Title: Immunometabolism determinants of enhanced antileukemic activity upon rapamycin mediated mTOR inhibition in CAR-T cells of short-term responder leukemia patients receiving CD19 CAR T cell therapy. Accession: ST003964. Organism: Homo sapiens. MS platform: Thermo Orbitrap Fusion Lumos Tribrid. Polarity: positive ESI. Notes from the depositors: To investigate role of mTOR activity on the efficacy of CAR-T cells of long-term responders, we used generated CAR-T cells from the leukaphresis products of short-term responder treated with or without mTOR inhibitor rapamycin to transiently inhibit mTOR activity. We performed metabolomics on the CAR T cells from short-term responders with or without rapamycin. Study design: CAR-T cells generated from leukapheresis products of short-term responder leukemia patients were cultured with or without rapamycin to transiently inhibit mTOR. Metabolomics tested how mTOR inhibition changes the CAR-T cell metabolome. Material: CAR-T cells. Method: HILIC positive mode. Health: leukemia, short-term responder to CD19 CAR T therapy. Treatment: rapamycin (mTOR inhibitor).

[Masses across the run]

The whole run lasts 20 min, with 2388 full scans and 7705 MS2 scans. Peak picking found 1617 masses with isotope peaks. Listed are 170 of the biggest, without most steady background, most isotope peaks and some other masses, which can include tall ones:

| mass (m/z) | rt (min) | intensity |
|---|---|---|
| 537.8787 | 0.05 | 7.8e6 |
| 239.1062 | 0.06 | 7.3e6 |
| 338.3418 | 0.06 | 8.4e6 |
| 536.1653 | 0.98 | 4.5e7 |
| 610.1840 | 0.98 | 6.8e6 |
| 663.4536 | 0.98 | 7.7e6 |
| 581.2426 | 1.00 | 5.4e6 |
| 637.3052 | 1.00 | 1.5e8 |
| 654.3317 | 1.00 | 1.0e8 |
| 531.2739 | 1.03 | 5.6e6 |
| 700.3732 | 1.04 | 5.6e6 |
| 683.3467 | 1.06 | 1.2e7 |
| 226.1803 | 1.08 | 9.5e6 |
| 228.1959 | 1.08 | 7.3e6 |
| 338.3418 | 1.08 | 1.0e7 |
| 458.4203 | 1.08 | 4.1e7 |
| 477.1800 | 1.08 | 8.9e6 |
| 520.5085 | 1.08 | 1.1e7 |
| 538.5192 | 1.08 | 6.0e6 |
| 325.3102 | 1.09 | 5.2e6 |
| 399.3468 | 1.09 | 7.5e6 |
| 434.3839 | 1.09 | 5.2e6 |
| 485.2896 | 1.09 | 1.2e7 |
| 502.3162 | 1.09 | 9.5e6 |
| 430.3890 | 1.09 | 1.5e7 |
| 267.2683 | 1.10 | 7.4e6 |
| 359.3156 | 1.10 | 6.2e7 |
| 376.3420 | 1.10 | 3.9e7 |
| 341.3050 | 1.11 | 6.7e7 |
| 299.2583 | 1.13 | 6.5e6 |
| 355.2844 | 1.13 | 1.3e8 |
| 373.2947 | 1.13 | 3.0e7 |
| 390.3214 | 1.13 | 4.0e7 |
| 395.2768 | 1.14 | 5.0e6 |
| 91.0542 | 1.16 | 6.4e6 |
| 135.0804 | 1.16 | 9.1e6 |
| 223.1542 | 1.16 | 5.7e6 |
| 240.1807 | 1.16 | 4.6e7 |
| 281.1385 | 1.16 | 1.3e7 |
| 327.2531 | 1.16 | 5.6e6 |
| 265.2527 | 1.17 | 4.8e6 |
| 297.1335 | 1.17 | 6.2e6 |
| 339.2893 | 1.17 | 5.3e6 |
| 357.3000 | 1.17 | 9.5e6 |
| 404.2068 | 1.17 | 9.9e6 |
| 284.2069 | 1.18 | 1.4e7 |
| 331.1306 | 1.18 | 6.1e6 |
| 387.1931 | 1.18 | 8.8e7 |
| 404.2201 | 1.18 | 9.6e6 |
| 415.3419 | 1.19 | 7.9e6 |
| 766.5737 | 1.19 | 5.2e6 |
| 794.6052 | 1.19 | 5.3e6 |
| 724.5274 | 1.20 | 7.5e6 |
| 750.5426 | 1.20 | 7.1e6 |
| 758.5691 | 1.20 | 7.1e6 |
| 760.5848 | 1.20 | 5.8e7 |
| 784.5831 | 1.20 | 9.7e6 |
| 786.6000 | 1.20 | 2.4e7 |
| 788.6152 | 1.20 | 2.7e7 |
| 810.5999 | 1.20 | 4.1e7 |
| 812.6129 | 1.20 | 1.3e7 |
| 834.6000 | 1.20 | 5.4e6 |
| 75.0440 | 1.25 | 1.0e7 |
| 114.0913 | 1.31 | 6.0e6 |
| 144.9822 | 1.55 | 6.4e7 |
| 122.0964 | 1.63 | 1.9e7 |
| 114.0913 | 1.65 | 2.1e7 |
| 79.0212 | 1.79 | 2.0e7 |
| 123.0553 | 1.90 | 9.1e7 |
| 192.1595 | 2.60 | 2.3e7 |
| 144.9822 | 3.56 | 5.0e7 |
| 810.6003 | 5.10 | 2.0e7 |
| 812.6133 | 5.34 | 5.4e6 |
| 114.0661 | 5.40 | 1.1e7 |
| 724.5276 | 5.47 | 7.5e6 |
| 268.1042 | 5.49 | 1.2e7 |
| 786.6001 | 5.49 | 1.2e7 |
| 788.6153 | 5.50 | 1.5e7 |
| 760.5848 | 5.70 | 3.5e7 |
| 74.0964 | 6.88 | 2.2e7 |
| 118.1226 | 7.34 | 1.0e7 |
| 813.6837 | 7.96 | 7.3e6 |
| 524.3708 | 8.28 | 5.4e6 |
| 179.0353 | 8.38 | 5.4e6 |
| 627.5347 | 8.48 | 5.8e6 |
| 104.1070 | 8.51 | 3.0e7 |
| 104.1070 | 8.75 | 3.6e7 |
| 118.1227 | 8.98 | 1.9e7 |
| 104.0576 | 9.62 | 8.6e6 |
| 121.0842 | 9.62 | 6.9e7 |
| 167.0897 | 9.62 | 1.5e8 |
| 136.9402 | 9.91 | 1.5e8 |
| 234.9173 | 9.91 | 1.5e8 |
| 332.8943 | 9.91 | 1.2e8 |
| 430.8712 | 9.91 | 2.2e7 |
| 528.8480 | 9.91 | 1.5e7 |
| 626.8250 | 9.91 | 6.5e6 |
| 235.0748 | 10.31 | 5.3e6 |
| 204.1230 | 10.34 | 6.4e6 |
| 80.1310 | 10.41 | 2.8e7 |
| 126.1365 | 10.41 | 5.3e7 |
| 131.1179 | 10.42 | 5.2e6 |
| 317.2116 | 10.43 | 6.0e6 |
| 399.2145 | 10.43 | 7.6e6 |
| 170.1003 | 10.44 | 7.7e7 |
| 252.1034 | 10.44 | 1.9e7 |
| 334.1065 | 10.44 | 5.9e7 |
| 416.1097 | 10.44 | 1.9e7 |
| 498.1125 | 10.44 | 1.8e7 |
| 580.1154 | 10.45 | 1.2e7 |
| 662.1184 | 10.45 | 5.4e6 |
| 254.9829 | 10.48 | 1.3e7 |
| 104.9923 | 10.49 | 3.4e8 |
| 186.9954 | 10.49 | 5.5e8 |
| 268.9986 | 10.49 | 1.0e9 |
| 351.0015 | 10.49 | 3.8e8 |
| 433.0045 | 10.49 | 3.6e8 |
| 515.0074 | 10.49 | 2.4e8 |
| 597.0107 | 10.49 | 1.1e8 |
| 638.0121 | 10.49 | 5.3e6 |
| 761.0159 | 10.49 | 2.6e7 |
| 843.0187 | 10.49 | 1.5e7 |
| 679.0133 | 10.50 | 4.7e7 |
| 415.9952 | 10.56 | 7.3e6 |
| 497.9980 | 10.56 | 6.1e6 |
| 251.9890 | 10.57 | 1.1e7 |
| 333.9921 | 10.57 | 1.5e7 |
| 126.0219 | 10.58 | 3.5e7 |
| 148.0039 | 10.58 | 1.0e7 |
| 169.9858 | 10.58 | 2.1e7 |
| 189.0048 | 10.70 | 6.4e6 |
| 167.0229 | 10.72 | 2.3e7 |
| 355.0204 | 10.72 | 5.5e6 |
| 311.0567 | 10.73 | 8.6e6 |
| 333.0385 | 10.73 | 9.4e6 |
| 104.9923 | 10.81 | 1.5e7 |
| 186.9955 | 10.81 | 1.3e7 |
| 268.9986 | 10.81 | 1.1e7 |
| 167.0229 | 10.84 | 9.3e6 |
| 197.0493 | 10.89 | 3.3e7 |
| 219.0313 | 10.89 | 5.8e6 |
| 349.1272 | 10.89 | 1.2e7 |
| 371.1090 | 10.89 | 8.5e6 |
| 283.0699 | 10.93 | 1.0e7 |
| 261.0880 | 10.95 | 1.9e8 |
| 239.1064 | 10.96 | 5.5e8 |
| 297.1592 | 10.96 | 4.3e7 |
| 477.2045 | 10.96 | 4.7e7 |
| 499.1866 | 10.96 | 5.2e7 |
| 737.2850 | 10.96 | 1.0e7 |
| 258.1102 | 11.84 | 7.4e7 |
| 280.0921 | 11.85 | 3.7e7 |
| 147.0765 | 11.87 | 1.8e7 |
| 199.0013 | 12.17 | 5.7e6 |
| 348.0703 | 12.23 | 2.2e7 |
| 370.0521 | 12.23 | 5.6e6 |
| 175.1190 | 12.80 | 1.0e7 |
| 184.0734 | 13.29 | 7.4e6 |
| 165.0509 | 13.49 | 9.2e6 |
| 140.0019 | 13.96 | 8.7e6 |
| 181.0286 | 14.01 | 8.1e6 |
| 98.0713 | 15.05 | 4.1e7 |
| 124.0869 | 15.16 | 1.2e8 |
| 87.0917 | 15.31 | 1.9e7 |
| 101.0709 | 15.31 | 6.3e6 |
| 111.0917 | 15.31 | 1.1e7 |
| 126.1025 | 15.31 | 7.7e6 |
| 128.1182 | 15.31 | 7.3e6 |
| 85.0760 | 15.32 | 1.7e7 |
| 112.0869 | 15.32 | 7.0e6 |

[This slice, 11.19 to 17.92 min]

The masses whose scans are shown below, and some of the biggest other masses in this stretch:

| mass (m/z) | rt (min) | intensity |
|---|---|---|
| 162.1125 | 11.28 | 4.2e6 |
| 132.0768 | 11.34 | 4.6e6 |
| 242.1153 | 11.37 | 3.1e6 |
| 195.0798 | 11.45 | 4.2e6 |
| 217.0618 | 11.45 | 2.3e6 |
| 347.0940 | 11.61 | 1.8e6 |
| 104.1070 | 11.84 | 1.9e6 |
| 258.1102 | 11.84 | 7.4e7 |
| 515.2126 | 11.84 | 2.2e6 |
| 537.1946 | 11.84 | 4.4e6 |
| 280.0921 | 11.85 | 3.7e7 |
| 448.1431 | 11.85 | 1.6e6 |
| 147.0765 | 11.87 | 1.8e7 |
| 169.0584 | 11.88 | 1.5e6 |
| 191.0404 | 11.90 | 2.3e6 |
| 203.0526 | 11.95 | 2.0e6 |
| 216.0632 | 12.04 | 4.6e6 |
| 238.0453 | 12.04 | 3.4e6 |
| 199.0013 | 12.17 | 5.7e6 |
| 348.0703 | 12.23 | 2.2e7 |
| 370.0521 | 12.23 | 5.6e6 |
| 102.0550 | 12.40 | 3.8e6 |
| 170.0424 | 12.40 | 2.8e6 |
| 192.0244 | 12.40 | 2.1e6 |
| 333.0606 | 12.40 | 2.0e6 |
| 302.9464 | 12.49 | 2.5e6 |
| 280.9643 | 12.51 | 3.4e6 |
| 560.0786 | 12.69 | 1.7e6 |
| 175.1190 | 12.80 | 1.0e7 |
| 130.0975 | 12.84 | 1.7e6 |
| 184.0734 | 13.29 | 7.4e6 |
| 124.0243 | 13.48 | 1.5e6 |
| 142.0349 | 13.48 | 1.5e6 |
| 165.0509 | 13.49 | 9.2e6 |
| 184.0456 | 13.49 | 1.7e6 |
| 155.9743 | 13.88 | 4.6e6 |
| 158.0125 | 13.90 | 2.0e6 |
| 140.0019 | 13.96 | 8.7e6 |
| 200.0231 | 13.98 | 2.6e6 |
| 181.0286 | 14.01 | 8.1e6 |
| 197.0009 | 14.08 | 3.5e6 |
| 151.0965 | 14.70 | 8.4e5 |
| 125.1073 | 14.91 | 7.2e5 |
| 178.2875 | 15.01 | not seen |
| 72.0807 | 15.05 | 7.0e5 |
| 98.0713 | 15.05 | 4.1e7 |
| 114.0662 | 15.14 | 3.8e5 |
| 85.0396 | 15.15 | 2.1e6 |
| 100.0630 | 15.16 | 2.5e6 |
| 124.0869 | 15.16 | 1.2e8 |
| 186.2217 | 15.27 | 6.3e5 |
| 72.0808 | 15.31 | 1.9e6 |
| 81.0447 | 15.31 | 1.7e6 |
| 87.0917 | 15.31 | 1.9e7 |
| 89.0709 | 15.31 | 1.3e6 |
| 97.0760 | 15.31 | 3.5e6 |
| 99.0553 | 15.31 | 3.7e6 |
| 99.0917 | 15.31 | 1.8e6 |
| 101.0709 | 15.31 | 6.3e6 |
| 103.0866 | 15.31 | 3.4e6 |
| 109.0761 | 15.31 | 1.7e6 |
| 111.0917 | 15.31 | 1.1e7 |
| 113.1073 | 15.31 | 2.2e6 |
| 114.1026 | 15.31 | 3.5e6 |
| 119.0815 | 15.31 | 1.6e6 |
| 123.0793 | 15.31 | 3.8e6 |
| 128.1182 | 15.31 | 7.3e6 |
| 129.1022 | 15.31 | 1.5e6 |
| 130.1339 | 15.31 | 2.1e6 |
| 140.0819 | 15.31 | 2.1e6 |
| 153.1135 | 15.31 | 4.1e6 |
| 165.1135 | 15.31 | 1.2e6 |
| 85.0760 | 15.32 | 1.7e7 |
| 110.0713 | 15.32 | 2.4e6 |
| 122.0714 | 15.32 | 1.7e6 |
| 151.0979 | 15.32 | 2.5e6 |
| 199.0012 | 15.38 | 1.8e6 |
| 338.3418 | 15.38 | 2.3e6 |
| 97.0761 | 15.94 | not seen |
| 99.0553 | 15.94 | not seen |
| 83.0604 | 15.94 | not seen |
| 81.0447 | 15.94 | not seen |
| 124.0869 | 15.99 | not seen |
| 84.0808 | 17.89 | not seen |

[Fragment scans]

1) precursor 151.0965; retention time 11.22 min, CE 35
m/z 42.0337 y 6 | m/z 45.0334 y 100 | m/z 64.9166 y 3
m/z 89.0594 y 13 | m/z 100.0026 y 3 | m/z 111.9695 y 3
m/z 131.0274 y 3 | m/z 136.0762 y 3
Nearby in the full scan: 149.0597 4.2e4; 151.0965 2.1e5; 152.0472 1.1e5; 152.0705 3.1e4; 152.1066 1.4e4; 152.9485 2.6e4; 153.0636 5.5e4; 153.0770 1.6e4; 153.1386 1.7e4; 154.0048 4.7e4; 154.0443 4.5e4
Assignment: Tentatively Triethylene glycol, OCCOCCOCCO (C6H14O4, [M+H]+).
Fragment ions:
  m/z 89.0594 C4H9O2+ loss of C2H6O2
  m/z 45.0334 C2H5O+
Possible structures for C6H14O4 [M+H]+ (probability):
  Triethylene glycol, OCCOCCOCCO 0.51
  none of these 0.49

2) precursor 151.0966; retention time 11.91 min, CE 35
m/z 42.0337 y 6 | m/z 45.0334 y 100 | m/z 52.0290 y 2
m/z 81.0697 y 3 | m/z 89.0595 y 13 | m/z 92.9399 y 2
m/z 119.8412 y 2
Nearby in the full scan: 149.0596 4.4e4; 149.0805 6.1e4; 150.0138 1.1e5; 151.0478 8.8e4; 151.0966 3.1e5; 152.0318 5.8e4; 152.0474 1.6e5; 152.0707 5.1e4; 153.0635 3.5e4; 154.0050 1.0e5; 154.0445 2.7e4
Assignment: Tentatively Triethylene glycol, OCCOCCOCCO (C6H14O4, [M+H]+).
Fragment ions:
  m/z 89.0595 C4H9O2+ loss of C2H6O2
  m/z 45.0334 C2H5O+
Possible structures for C6H14O4 [M+H]+ (probability):
  Triethylene glycol, OCCOCCOCCO 0.52
  none of these 0.48

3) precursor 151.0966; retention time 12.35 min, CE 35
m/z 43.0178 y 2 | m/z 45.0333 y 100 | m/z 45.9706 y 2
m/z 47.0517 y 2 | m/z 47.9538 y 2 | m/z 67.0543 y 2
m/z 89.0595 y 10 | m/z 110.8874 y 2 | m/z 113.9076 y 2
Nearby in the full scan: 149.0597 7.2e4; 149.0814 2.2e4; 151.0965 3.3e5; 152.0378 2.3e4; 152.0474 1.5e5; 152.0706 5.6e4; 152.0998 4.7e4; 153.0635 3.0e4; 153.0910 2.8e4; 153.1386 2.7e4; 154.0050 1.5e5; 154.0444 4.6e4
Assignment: Tentatively Triethylene glycol, OCCOCCOCCO (C6H14O4, [M+H]+).
Fragment ions:
  m/z 89.0595 C4H9O2+ loss of C2H6O2
  m/z 45.0333 C2H5O+
Possible structures for C6H14O4 [M+H]+ (probability):
  Triethylene glycol, OCCOCCOCCO 0.51
  none of these 0.49

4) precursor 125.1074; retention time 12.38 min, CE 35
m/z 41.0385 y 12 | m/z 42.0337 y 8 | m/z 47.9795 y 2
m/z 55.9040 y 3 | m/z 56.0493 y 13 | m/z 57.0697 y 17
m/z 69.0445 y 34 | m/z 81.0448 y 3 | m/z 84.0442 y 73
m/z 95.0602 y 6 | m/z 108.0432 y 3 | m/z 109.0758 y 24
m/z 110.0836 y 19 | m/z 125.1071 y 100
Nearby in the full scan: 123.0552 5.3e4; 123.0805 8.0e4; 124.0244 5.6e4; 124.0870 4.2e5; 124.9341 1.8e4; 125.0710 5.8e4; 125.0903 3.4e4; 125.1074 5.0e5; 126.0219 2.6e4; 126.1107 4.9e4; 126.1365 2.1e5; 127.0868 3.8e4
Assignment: Ion formula C7H13N2+; adduct and structure open.
Fragment ions:
  m/z 125.1071 C7H13N2+ precursor
  m/z 109.0758 C6H9N2+ loss of CH4
  m/z 95.0602 C5H7N2+ loss of C2H6
  m/z 69.0445 C3H5N2+ loss of C4H8
  m/z 57.0697 C4H9+ loss of C3H4N2
  m/z 56.0493 C3H6N+ loss of C4H7N
  m/z 42.0337 C2H4N+ loss of C5H9N
  m/z 41.0385 C3H5+ loss of C4H8N2

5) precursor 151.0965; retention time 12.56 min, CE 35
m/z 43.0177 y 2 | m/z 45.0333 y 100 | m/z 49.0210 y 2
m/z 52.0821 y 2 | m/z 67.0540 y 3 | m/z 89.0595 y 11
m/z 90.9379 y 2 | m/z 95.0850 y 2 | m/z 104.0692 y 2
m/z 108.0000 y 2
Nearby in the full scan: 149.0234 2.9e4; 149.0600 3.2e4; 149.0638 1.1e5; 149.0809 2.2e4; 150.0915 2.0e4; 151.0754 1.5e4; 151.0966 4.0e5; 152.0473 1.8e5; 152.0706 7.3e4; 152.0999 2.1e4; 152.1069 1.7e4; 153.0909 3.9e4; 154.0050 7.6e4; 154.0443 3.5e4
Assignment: Tentatively Triethylene glycol, OCCOCCOCCO (C6H14O4, [M+H]+).
Fragment ions:
  m/z 89.0595 C4H9O2+ loss of C2H6O2
  m/z 45.0333 C2H5O+
Possible structures for C6H14O4 [M+H]+ (probability):
  Triethylene glycol, OCCOCCOCCO 0.51
  none of these 0.49

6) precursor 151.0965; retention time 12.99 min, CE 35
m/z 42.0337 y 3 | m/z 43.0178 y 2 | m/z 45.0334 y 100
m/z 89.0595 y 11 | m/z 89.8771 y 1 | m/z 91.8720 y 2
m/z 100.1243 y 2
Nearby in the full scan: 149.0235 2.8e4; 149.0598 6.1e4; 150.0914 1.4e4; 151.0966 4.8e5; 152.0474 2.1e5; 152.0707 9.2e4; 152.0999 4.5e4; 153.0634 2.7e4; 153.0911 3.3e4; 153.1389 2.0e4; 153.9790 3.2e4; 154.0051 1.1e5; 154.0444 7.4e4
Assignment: Tentatively Triethylene glycol, OCCOCCOCCO (C6H14O4, [M+H]+). Class: Organooxygen compounds.
Fragment ions:
  m/z 89.0595 C4H9O2+ loss of C2H6O2
  m/z 45.0334 C2H5O+
Possible structures for C6H14O4 [M+H]+ (probability):
  Triethylene glycol, OCCOCCOCCO 0.52
  none of these 0.48

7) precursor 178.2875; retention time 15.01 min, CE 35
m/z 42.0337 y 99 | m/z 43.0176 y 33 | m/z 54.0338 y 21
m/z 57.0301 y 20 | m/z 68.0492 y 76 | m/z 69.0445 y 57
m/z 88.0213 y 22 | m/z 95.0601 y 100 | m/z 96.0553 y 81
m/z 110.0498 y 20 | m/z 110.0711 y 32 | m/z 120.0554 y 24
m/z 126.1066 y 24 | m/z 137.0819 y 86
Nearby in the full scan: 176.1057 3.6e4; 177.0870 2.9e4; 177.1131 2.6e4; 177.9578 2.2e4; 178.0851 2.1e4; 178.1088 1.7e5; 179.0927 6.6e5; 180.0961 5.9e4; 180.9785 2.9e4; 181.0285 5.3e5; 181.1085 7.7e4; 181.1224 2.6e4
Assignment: No confident formula. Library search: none.

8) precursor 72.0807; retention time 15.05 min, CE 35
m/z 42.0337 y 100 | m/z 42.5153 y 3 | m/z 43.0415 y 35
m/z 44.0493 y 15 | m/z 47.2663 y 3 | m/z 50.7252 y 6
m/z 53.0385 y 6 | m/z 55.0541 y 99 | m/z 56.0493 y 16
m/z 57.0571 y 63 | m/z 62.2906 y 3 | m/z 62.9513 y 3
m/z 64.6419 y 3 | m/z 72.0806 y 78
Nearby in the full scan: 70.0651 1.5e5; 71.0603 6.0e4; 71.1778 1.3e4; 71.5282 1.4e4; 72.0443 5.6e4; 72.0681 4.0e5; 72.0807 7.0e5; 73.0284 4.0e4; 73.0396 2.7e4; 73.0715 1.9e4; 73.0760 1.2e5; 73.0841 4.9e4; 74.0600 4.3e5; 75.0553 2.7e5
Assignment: C4H10N+; most likely C4H9N as [M+H]+. No structure assigned.
Fragment ions:
  m/z 72.0806 C4H10N+ precursor
  m/z 56.0493 C3H6N+ loss of CH4
  m/z 55.0541 C4H7+ loss of NH3
  m/z 44.0493 C2H6N+ loss of C2H4
  m/z 42.0337 C2H4N+ loss of C2H6

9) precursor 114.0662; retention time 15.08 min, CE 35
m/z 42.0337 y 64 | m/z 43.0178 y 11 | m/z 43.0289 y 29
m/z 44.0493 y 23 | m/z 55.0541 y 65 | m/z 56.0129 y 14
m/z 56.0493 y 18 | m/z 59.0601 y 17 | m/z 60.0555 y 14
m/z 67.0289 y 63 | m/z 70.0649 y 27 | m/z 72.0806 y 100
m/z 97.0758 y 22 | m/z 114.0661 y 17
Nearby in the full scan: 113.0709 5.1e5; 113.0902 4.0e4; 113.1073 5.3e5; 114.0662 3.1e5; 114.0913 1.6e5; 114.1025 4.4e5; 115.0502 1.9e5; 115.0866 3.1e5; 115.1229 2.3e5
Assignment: C4H8N3O+; most likely C4H7N3O as [M+H]+. No structure assigned. The spectrum may be mixed.
Fragment ions:
  m/z 114.0661 C4H8N3O+ precursor
  m/z 67.0289 C3H3N2+ loss of CH5NO
  m/z 59.0601 C2H7N2+ loss of C2HNO
  m/z 56.0493 C3H6N+ loss of CH2N2O
  m/z 56.0129 C2H2NO+ loss of C2H6N2
  m/z 44.0493 C2H6N+ loss of C2H2N2O
  m/z 43.0178 C2H3O+ loss of C2H5N3
  m/z 42.0337 C2H4N+ loss of C2H4N2O

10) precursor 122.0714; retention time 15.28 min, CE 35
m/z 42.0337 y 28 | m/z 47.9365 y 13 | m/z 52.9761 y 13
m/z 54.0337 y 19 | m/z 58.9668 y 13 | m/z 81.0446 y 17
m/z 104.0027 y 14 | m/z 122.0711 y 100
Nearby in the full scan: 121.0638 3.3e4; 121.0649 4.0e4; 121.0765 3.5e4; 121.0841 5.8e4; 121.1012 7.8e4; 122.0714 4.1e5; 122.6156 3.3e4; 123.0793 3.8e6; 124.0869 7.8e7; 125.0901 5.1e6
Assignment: Ion formula C6H8N3+; adduct and structure open.
Fragment ions:
  m/z 122.0711 C6H8N3+ precursor
  m/z 81.0446 C4H5N2+ loss of C2H3N
  m/z 54.0337 C3H4N+ loss of C3H4N2
  m/z 42.0337 C2H4N+ loss of C4H4N2

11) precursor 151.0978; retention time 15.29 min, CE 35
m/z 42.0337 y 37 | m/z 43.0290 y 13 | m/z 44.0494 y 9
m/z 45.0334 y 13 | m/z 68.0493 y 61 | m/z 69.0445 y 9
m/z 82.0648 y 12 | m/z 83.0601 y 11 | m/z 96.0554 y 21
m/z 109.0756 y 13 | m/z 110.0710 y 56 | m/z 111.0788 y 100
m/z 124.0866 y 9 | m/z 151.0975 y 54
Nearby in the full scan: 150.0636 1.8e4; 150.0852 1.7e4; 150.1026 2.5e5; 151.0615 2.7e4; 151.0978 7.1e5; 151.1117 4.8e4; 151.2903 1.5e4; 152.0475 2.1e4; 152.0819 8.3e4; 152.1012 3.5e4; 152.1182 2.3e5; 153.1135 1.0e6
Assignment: Ion formula C7H11N4+; adduct and structure open.
Fragment ions:
  m/z 151.0975 C7H11N4+ precursor
  m/z 124.0866 C6H10N3+ loss of HCN
  m/z 110.0710 C5H8N3+ loss of C2H3N
  m/z 109.0756 C6H9N2+ loss of CH2N2
  m/z 96.0554 C4H6N3+ loss of C3H5N
  m/z 83.0601 C4H7N2+ loss of C3H4N2
  m/z 82.0648 C5H8N+ loss of C2H3N3
  m/z 69.0445 C3H5N2+ loss of C4H6N2
  m/z 68.0493 C4H6N+ loss of C3H5N3
  m/z 44.0494 C2H6N+
  m/z 42.0337 C2H4N+

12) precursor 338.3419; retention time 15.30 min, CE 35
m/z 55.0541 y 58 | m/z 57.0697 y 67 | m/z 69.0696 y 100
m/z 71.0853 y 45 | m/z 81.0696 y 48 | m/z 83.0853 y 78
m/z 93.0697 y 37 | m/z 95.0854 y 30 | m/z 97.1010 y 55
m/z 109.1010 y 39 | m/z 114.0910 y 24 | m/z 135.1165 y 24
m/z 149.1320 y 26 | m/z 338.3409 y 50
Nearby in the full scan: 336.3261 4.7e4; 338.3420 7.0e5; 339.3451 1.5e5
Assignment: Lipid FA 22:1 amide (C22H43NO, [M+H]+), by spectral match.
Fragment ions:
  m/z 338.3409 C22H44NO+ precursor
  m/z 149.1320 C11H17+
  m/z 135.1165 C10H15+
  m/z 114.0910 C6H12NO+
  m/z 109.1010 C8H13+
  m/z 97.1010 C7H13+
  m/z 95.0854 C7H11+
  m/z 93.0697 C7H9+
  m/z 83.0853 C6H11+
  m/z 81.0696 C6H9+
  m/z 71.0853 C5H11+
  m/z 69.0696 C5H9+
  m/z 57.0697 C4H9+
  m/z 55.0541 C4H7+

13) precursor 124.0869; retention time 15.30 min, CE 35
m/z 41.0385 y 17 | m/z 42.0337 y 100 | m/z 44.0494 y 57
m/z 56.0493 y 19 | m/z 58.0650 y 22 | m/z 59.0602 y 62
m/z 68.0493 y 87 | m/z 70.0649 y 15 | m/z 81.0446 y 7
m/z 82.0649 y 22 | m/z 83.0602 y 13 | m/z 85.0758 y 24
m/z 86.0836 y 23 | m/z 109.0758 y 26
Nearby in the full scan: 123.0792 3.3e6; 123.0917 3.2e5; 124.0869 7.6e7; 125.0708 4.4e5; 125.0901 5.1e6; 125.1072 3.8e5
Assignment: Ion formula C6H10N3+; adduct and structure open.
Fragment ions:
  m/z 85.0758 C4H9N2+ loss of C2HN
  m/z 83.0602 C4H7N2+ loss of C2H3N
  m/z 82.0649 C5H8N+ loss of CH2N2
  m/z 81.0446 C4H5N2+ loss of C2H5N
  m/z 70.0649 C4H8N+ loss of C2H2N2
  m/z 68.0493 C4H6N+ loss of C2H4N2
  m/z 59.0602 C2H7N2+ loss of C4H3N
  m/z 58.0650 C3H8N+ loss of C3H2N2
  m/z 56.0493 C3H6N+ loss of C3H4N2
  m/z 44.0494 C2H6N+ loss of C4H4N2
  m/z 42.0337 C2H4N+ loss of C4H6N2
  m/z 41.0385 C3H5+ loss of C3H5N3

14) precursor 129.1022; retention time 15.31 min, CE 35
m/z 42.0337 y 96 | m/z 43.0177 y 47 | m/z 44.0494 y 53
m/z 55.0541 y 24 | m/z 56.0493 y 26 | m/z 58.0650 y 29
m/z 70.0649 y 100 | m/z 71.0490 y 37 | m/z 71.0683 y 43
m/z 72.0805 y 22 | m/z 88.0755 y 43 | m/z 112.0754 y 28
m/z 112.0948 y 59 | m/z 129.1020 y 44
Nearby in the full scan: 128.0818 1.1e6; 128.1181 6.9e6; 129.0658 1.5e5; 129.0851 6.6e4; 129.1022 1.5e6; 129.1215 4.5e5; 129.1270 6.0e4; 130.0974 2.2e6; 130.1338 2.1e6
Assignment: Ion formula C6H13N2O+; adduct and structure open.
Fragment ions:
  m/z 129.1020 C6H13N2O+ precursor
  m/z 112.0754 C6H10NO+ loss of NH3
  m/z 88.0755 C4H10NO+ loss of C2H3N
  m/z 72.0805 C4H10N+ loss of C2H3NO
  m/z 71.0490 C4H7O+ loss of C2H6N2
  m/z 70.0649 C4H8N+ loss of C2H5NO
  m/z 58.0650 C3H8N+ loss of C3H5NO
  m/z 56.0493 C3H6N+ loss of C3H7NO
  m/z 55.0541 C4H7+ loss of C2H6N2O
  m/z 44.0494 C2H6N+ loss of C4H7NO
  m/z 43.0177 C2H3O+ loss of C4H10N2
  m/z 42.0337 C2H4N+ loss of C4H9NO

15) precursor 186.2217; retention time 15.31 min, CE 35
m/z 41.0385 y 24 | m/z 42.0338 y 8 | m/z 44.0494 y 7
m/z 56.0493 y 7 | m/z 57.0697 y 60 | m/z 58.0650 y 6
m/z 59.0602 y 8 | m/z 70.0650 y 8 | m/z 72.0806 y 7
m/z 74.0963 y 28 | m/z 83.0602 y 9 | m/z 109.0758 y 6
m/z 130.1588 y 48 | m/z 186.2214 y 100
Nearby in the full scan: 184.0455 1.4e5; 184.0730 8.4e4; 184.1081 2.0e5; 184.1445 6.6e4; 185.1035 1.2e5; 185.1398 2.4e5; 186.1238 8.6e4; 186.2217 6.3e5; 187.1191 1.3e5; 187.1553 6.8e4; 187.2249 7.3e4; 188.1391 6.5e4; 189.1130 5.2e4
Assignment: Ion formula C12H28N+; adduct and structure open.
Fragment ions:
  m/z 186.2214 C12H28N+ precursor
  m/z 130.1588 C8H20N+ loss of C4H8
  m/z 74.0963 C4H12N+
  m/z 72.0806 C4H10N+
  m/z 58.0650 C3H8N+
  m/z 57.0697 C4H9+
  m/z 44.0494 C2H6N+
  m/z 41.0385 C3H5+

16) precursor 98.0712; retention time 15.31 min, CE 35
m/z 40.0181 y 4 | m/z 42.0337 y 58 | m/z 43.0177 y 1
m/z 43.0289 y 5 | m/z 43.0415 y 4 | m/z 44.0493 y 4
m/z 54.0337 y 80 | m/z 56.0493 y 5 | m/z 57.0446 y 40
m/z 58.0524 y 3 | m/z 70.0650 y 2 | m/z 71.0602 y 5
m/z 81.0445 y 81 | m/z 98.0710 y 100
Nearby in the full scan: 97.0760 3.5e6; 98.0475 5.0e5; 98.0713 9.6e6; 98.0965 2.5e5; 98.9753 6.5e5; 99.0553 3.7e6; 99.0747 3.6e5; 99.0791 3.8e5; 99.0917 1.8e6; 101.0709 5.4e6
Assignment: Ion formula C4H8N3+; adduct and structure open.
Fragment ions:
  m/z 98.0710 C4H8N3+ precursor
  m/z 81.0445 C4H5N2+ loss of NH3
  m/z 71.0602 C3H7N2+ loss of HCN
  m/z 57.0446 C2H5N2+ loss of C2H3N
  m/z 56.0493 C3H6N+ loss of CH2N2
  m/z 54.0337 C3H4N+ loss of CH4N2
  m/z 44.0493 C2H6N+ loss of C2H2N2
  m/z 42.0337 C2H4N+ loss of C2H4N2
  m/z 40.0181 C2H2N+ loss of C2H6N2

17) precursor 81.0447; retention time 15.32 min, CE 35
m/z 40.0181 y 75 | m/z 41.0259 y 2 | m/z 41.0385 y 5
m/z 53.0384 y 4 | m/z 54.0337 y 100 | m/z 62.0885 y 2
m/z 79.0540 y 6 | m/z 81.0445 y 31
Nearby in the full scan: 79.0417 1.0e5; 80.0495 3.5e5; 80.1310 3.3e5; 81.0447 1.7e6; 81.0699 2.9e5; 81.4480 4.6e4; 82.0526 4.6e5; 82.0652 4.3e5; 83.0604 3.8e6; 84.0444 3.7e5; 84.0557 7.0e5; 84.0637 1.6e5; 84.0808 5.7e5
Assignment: Elutes with scan 10, whose fragments include this mass, so it may be a piece broken off in the ion source. Without that clue: Ion formula C4H5N2+; adduct and structure open.
Fragment ions:
  m/z 81.0445 C4H5N2+ precursor
  m/z 54.0337 C3H4N+ loss of HCN
  m/z 41.0385 C3H5+ loss of CN2
  m/z 40.0181 C2H2N+ loss of C2H3N

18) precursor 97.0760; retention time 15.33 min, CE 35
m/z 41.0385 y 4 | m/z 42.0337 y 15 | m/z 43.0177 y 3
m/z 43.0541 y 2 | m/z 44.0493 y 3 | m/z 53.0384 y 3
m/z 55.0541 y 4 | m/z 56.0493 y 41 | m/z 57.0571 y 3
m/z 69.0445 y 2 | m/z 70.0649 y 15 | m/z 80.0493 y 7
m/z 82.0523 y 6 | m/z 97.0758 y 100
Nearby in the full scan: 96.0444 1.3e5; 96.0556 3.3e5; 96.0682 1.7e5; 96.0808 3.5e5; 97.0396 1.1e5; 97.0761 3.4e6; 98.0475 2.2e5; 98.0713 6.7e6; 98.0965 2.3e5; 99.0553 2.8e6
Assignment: Ion formula C5H9N2+; adduct and structure open.
Fragment ions:
  m/z 97.0758 C5H9N2+ precursor
  m/z 80.0493 C5H6N+ loss of NH3
  m/z 70.0649 C4H8N+ loss of HCN
  m/z 69.0445 C3H5N2+ loss of C2H4
  m/z 56.0493 C3H6N+ loss of C2H3N
  m/z 55.0541 C4H7+ loss of CH2N2
  m/z 53.0384 C4H5+ loss of CH4N2
  m/z 44.0493 C2H6N+ loss of C3H3N
  m/z 43.0541 C3H7+ loss of C2H2N2
  m/z 42.0337 C2H4N+ loss of C3H5N
  m/z 41.0385 C3H5+ loss of C2H4N2

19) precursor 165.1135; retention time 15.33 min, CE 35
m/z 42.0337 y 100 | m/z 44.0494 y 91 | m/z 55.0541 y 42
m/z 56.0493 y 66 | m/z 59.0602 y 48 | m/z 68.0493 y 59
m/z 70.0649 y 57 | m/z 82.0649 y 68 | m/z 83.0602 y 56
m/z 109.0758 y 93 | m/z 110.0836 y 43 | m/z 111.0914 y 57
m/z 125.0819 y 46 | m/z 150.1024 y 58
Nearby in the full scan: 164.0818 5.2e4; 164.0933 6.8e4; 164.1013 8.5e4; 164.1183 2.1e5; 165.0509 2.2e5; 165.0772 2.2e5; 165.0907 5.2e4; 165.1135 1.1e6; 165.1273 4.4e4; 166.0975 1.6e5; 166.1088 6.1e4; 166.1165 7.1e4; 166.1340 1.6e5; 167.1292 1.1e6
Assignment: Ion formula probably C8H13N4+.
Fragment ions:
  m/z 125.0819 C5H9N4+ loss of C3H4
  m/z 111.0914 C6H11N2+ loss of C2H2N2
  m/z 109.0758 C6H9N2+ loss of C2H4N2
  m/z 83.0602 C4H7N2+ loss of C4H6N2
  m/z 82.0649 C5H8N+ loss of C3H5N3
  m/z 70.0649 C4H8N+ loss of C4H5N3
  m/z 68.0493 C4H6N+ loss of C4H7N3
  m/z 59.0602 C2H7N2+
  m/z 56.0493 C3H6N+
  m/z 55.0541 C4H7+
  m/z 44.0494 C2H6N+
  m/z 42.0337 C2H4N+

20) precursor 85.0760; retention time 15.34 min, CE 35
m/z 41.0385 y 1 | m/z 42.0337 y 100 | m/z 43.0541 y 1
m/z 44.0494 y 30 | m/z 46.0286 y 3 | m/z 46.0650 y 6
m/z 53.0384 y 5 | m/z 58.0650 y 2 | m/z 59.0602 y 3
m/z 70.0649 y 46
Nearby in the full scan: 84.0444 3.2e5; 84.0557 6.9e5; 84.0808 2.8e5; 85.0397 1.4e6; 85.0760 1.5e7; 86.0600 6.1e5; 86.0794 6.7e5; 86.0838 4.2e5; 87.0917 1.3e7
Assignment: Ion formula C4H9N2+; adduct and structure open.
Fragment ions:
  m/z 46.0650 C2H8N+ loss of C2HN
  m/z 44.0494 C2H6N+ loss of C2H3N
  m/z 42.0337 C2H4N+ loss of C2H5N

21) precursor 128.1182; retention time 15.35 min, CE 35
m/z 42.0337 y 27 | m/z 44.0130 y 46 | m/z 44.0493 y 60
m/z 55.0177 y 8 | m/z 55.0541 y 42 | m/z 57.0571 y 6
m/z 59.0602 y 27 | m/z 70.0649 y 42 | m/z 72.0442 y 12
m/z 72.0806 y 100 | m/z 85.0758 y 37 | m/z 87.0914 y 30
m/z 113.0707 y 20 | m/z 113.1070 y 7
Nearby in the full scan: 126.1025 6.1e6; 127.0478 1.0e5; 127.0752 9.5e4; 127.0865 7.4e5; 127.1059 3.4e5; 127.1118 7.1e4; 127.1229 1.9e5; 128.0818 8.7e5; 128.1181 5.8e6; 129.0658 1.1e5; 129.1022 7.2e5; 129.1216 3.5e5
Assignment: Ion formula C6H14N3+; adduct and structure open.
Fragment ions:
  m/z 87.0914 C4H11N2+ loss of C2H3N
  m/z 85.0758 C4H9N2+ loss of C2H5N
  m/z 72.0806 C4H10N+ loss of C2H4N2
  m/z 70.0649 C4H8N+ loss of C2H6N2
  m/z 59.0602 C2H7N2+ loss of C4H7N
  m/z 55.0541 C4H7+ loss of C2H7N3
  m/z 44.0493 C2H6N+ loss of C4H8N2
  m/z 42.0337 C2H4N+ loss of C4H10N2
Possible structures for C6H13N3 [M+H]+ (probability):
  5-methyl-3-propan-2-yl-2,3-dihydro-1H-1,2,4-triazole, CC1=NC(C(C)C)NN1 0.16
  CC1=NC(C)C(C)NN1 (in silico) 0.09
  none of these 0.75

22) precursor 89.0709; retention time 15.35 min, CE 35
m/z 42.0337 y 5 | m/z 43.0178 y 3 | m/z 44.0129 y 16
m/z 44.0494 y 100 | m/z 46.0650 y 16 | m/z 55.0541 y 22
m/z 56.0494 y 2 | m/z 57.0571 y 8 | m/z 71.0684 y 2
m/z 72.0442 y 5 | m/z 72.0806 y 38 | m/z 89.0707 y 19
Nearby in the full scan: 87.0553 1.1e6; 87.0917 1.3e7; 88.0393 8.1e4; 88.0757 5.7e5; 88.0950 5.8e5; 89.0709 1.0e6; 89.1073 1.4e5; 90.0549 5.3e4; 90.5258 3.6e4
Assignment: C3H9N2O+; most likely C3H8N2O as [M+H]+. No structure assigned.
Fragment ions:
  m/z 89.0707 C3H9N2O+ precursor
  m/z 72.0442 C3H6NO+ loss of NH3
  m/z 46.0650 C2H8N+ loss of HNCO
  m/z 44.0494 C2H6N+ loss of CH3NO
  m/z 44.0129 CH2NO+ loss of C2H7N
  m/z 42.0337 C2H4N+ loss of CH5NO

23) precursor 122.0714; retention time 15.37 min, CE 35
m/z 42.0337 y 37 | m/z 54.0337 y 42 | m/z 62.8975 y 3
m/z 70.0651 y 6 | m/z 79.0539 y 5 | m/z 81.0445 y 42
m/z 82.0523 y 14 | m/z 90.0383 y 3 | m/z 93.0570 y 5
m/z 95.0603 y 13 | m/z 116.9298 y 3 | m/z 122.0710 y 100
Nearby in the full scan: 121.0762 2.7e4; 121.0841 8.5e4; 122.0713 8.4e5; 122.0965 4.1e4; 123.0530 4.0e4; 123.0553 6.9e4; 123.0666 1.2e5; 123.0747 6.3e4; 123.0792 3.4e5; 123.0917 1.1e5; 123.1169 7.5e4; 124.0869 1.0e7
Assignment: Ion formula C6H8N3+; adduct and structure open.
Fragment ions:
  m/z 122.0710 C6H8N3+ precursor
  m/z 95.0603 C5H7N2+ loss of HCN
  m/z 81.0445 C4H5N2+ loss of C2H3N
  m/z 54.0337 C3H4N+ loss of C3H4N2
  m/z 42.0337 C2H4N+ loss of C4H4N2

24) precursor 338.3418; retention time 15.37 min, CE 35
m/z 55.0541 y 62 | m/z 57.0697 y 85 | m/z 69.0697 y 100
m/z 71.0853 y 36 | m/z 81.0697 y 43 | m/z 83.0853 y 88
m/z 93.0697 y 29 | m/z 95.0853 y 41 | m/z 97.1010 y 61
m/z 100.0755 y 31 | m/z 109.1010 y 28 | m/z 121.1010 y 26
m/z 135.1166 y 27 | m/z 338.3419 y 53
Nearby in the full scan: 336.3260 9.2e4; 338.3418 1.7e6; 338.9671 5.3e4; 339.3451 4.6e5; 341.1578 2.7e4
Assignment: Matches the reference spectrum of FA 22:1 amide: C22H43NO, ion [M+H]+.
Fragment ions:
  m/z 338.3419 C22H44NO+ precursor
  m/z 135.1166 C10H15+
  m/z 121.1010 C9H13+
  m/z 109.1010 C8H13+
  m/z 100.0755 C5H10NO+
  m/z 97.1010 C7H13+
  m/z 95.0853 C7H11+
  m/z 93.0697 C7H9+
  m/z 83.0853 C6H11+
  m/z 81.0697 C6H9+
  m/z 71.0853 C5H11+
  m/z 69.0697 C5H9+
  m/z 57.0697 C4H9+
  m/z 55.0541 C4H7+

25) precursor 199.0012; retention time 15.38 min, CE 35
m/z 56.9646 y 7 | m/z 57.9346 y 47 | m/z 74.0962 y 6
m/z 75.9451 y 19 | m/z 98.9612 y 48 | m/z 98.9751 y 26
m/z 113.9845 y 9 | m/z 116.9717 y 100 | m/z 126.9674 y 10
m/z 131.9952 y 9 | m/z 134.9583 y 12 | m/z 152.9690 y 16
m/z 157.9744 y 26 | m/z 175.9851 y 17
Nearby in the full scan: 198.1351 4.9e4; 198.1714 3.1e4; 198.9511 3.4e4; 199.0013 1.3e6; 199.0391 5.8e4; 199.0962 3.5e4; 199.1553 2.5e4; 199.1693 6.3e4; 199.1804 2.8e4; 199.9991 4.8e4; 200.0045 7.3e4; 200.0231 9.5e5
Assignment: Reads as inorganic or metal-containing ion.

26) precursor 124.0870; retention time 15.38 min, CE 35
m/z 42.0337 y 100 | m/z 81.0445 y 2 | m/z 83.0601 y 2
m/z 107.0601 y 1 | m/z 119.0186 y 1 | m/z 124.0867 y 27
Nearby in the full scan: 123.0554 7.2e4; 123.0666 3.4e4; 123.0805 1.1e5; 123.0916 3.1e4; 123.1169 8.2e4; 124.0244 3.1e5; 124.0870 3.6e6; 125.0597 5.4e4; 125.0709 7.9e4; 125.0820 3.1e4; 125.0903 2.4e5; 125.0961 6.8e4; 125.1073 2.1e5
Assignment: Ion formula C6H10N3+; adduct and structure open.
Fragment ions:
  m/z 124.0867 C6H10N3+ precursor
  m/z 42.0337 C2H4N+ loss of C4H6N2

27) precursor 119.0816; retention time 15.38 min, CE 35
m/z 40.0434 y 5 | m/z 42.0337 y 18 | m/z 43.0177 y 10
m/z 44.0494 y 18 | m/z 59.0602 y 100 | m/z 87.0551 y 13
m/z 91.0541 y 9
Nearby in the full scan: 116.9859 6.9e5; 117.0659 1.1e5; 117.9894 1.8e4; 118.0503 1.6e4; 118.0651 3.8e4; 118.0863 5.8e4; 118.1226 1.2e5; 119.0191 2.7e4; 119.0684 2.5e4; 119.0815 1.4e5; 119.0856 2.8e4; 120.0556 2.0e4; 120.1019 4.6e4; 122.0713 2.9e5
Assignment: Ion formula C4H11N2O2+; adduct and structure open.
Fragment ions:
  m/z 87.0551 C3H7N2O+ loss of CH4O
  m/z 59.0602 C2H7N2+ loss of C2H4O2
  m/z 44.0494 C2H6N+ loss of C2H5NO2
  m/z 43.0177 C2H3O+ loss of C2H8N2O
  m/z 42.0337 C2H4N+ loss of C2H7NO2

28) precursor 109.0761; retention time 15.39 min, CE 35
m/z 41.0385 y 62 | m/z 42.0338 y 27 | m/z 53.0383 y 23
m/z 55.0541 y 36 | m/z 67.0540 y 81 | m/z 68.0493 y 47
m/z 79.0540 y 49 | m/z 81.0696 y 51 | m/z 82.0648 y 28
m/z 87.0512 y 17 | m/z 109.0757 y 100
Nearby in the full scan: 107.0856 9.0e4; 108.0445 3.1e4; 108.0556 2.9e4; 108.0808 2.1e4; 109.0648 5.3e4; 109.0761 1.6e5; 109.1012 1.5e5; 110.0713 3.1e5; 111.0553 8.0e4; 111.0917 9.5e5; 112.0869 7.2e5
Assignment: Elutes with scan 11, which has this ion among its fragments, so it may be a piece formed before the scan. Going by this scan only: Ion formula C6H9N2+; adduct and structure open. Class: Diazines.
Fragment ions:
  m/z 109.0757 C6H9N2+ precursor
  m/z 82.0648 C5H8N+ loss of HCN
  m/z 68.0493 C4H6N+ loss of C2H3N
  m/z 67.0540 C5H7+ loss of CH2N2
  m/z 55.0541 C4H7+ loss of C2H2N2
  m/z 53.0383 C4H5+ loss of C2H4N2
  m/z 42.0338 C2H4N+ loss of C4H5N
  m/z 41.0385 C3H5+ loss of C3H4N2

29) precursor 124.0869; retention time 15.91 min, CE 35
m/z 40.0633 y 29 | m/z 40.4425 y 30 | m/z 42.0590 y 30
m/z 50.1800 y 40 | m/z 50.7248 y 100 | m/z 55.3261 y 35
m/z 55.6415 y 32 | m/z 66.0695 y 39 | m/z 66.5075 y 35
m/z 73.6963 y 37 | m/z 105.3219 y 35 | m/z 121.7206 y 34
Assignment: Ion formula probably C6H10N3+. Much of the strong signal is not assigned to this ion.

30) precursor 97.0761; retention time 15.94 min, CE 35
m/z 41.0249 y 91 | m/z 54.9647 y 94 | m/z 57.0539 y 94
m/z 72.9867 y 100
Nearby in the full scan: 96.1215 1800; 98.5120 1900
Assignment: C5H9N2+; most likely C5H8N2 as [M+H]+. No structure assigned. Much of the strong signal is not assigned to this ion.

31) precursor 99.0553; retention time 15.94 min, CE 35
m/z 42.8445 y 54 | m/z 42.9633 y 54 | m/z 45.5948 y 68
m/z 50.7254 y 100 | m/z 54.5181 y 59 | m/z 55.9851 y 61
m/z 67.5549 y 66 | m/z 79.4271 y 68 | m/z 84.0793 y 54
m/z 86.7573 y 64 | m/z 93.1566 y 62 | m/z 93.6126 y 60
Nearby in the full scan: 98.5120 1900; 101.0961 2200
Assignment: Ion formula probably C4H7N2O+. Much of the strong signal is not assigned to this ion.

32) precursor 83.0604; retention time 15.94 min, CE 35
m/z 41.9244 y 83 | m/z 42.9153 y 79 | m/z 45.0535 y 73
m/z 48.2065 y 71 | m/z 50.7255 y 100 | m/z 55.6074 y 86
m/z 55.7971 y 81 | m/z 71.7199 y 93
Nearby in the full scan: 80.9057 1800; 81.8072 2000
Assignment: C4H7N2+; most likely C4H6N2 as [M+H]+. No structure assigned. Much of the strong signal is not assigned to this ion.

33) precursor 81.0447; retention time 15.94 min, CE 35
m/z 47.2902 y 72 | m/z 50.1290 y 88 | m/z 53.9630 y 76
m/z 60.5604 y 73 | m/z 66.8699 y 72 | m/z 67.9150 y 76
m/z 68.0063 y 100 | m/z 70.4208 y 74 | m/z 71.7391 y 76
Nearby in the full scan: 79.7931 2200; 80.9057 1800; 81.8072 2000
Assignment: Ion formula probably C4H5N2+. Much of the strong signal is not assigned to this ion.

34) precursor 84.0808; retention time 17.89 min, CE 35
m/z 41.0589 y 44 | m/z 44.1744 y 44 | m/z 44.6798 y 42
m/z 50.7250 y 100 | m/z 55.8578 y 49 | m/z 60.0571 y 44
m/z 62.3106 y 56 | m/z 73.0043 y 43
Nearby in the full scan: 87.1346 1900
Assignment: Ion formula C5H10N+; adduct and structure open. Much of the strong signal is not assigned to this ion.

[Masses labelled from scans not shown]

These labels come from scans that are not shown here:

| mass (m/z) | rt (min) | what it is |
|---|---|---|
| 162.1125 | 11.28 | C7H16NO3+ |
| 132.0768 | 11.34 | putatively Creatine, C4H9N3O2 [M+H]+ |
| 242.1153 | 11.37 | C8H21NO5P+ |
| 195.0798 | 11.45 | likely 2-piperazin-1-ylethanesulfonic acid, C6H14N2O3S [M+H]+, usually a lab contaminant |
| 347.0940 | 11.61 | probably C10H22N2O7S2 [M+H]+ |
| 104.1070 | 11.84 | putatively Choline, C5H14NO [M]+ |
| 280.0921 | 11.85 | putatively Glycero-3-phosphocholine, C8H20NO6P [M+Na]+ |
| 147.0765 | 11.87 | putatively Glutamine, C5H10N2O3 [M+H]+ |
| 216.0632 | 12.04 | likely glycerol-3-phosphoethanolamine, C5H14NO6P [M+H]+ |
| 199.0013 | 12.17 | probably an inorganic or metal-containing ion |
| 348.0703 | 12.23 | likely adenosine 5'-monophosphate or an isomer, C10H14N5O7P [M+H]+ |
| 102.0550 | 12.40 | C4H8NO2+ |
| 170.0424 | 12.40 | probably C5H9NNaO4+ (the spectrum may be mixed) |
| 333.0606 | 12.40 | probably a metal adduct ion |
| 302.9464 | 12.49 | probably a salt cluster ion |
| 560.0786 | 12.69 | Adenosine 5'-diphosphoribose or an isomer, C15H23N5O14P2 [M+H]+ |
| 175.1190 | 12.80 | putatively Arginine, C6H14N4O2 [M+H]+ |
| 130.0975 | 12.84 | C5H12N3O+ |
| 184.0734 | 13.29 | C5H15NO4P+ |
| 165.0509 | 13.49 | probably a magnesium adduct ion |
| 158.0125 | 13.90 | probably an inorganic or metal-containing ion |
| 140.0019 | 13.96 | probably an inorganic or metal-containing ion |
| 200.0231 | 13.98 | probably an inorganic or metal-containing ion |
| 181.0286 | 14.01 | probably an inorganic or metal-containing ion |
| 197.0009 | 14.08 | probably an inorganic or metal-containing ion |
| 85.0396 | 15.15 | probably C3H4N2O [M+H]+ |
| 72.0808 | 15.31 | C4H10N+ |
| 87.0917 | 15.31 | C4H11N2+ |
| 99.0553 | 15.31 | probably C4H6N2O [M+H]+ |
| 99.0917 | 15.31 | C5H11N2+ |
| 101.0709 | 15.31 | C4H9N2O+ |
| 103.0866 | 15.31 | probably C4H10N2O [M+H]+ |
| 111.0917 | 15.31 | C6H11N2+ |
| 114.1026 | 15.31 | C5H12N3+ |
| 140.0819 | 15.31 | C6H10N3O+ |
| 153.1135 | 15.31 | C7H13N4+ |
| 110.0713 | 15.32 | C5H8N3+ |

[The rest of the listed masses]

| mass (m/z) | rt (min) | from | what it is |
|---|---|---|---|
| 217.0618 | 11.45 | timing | probably [M+Na]+ of the molecule that gives 195.0798 (likely 2-piperazin-1-ylethanesulfonic acid), usually a lab contaminant |
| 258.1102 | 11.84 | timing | probably [M+H]+ of the molecule that gives 280.0921 (putatively Glycero-3-phosphocholine) |
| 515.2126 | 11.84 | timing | probably [2M+H]+ of the molecule that gives 280.0921 (putatively Glycero-3-phosphocholine) |
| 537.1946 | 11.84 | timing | probably [2M+Na]+ of the molecule that gives 280.0921 (putatively Glycero-3-phosphocholine) |
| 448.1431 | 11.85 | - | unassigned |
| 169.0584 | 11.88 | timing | probably [M+Na]+ of the molecule that gives 147.0765 (putatively Glutamine) |
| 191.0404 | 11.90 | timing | probably [M+2Na-H]+ of the molecule that gives 147.0765 (putatively Glutamine) |
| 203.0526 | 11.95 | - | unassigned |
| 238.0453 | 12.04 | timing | probably [M+Na]+ of the molecule that gives 216.0632 (likely glycerol-3-phosphoethanolamine) |
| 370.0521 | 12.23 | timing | probably [M+Na]+ of the molecule that gives 348.0703 (likely adenosine 5'-monophosphate or an isomer) |
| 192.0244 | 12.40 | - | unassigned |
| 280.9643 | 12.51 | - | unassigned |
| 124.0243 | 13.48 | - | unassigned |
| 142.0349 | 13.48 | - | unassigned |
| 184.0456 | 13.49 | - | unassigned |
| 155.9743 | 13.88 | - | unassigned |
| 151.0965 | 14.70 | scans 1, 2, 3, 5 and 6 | tentatively Triethylene glycol, C6H14O4 [M+H]+, usually a lab contaminant |
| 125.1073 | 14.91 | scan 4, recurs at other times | C7H13N2+ (perhaps background, or a peak's tail) |
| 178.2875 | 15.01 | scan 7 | unassigned |
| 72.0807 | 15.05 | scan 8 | probably C4H9N [M+H]+ |
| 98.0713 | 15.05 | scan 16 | C4H8N3+ |
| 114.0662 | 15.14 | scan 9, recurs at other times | probably C4H7N3O [M+H]+ (the spectrum may be mixed) (perhaps background, or a peak's tail) |
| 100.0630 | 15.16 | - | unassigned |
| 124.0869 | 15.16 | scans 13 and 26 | C6H10N3+ |
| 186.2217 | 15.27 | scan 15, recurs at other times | C12H28N+ (perhaps background, or a peak's tail) |
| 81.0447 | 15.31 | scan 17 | C4H5N2+ |
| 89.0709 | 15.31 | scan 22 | probably C3H8N2O [M+H]+ |
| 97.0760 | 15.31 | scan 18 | C5H9N2+ |
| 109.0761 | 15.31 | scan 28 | C6H9N2+ |
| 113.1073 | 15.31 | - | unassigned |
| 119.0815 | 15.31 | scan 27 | C4H11N2O2+ |
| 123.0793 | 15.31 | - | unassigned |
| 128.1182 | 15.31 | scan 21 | C6H14N3+ |
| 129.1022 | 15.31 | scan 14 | C6H13N2O+ |
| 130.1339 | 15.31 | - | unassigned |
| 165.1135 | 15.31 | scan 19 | tentatively C8H13N4+ |
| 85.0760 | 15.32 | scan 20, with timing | probably [M+H-H2O]+ of the molecule that gives 103.0866 (C4H10N2O) |
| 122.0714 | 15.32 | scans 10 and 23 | C6H8N3+ |
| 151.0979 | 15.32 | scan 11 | C7H11N4+ |
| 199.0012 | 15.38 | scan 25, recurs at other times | probably an inorganic or metal-containing ion (perhaps background, or a peak's tail) |
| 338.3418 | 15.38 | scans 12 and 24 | putatively FA 22:1 amide, C22H43NO [M+H]+, usually a lab contaminant |
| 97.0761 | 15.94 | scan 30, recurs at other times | probably C5H8N2 [M+H]+ (the spectrum may be mixed) (not in the survey scan, so doubtful) (perhaps background, or a peak's tail) |
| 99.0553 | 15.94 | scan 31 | tentatively C4H7N2O+ (the spectrum may be mixed) (not in the survey scan, so doubtful) |
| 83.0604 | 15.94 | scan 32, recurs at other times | probably C4H6N2 [M+H]+ (the spectrum may be mixed) (not in the survey scan, so doubtful) (perhaps background, or a peak's tail) |
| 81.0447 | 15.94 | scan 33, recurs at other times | tentatively C4H5N2+ (the spectrum may be mixed) (not in the survey scan, so doubtful) (perhaps background, or a peak's tail) |
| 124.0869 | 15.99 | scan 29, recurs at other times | tentatively C6H10N3+ (the spectrum may be mixed) (not in the survey scan, so doubtful) (perhaps background, or a peak's tail) |
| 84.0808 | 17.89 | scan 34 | probably C5H10N+ (the spectrum may be mixed) (not in the survey scan, so doubtful) |

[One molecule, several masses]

- At 11.45 min, 2 masses probably come from one molecule, likely 2-piperazin-1-ylethanesulfonic acid (C6H14N2O3S), usually a lab contaminant: 195.0798 [M+H]+ and 217.0618 [M+Na]+.
- At 11.85 min, 4 masses probably come from one molecule, putatively Glycero-3-phosphocholine (C8H20NO6P): 280.0921 [M+Na]+, 258.1102 [M+H]+, 515.2126 [2M+H]+ and 537.1946 [2M+Na]+.
- At 11.87 min, 3 masses probably come from one molecule, putatively Glutamine (C5H10N2O3): 147.0765 [M+H]+, 169.0584 [M+Na]+ and 191.0404 [M+2Na-H]+.
- At 12.04 min, 2 masses probably come from one molecule, likely glycerol-3-phosphoethanolamine (C5H14NO6P): 216.0632 [M+H]+ and 238.0453 [M+Na]+.
- At 12.23 min, 2 masses probably come from one molecule, likely adenosine 5'-monophosphate or an isomer (C10H14N5O7P): 348.0703 [M+H]+ and 370.0521 [M+Na]+.
- At 15.31 min, 2 masses probably come from one molecule, C4H10N2O: 103.0866 [M+H]+ and 85.0760 [M+H-H2O]+.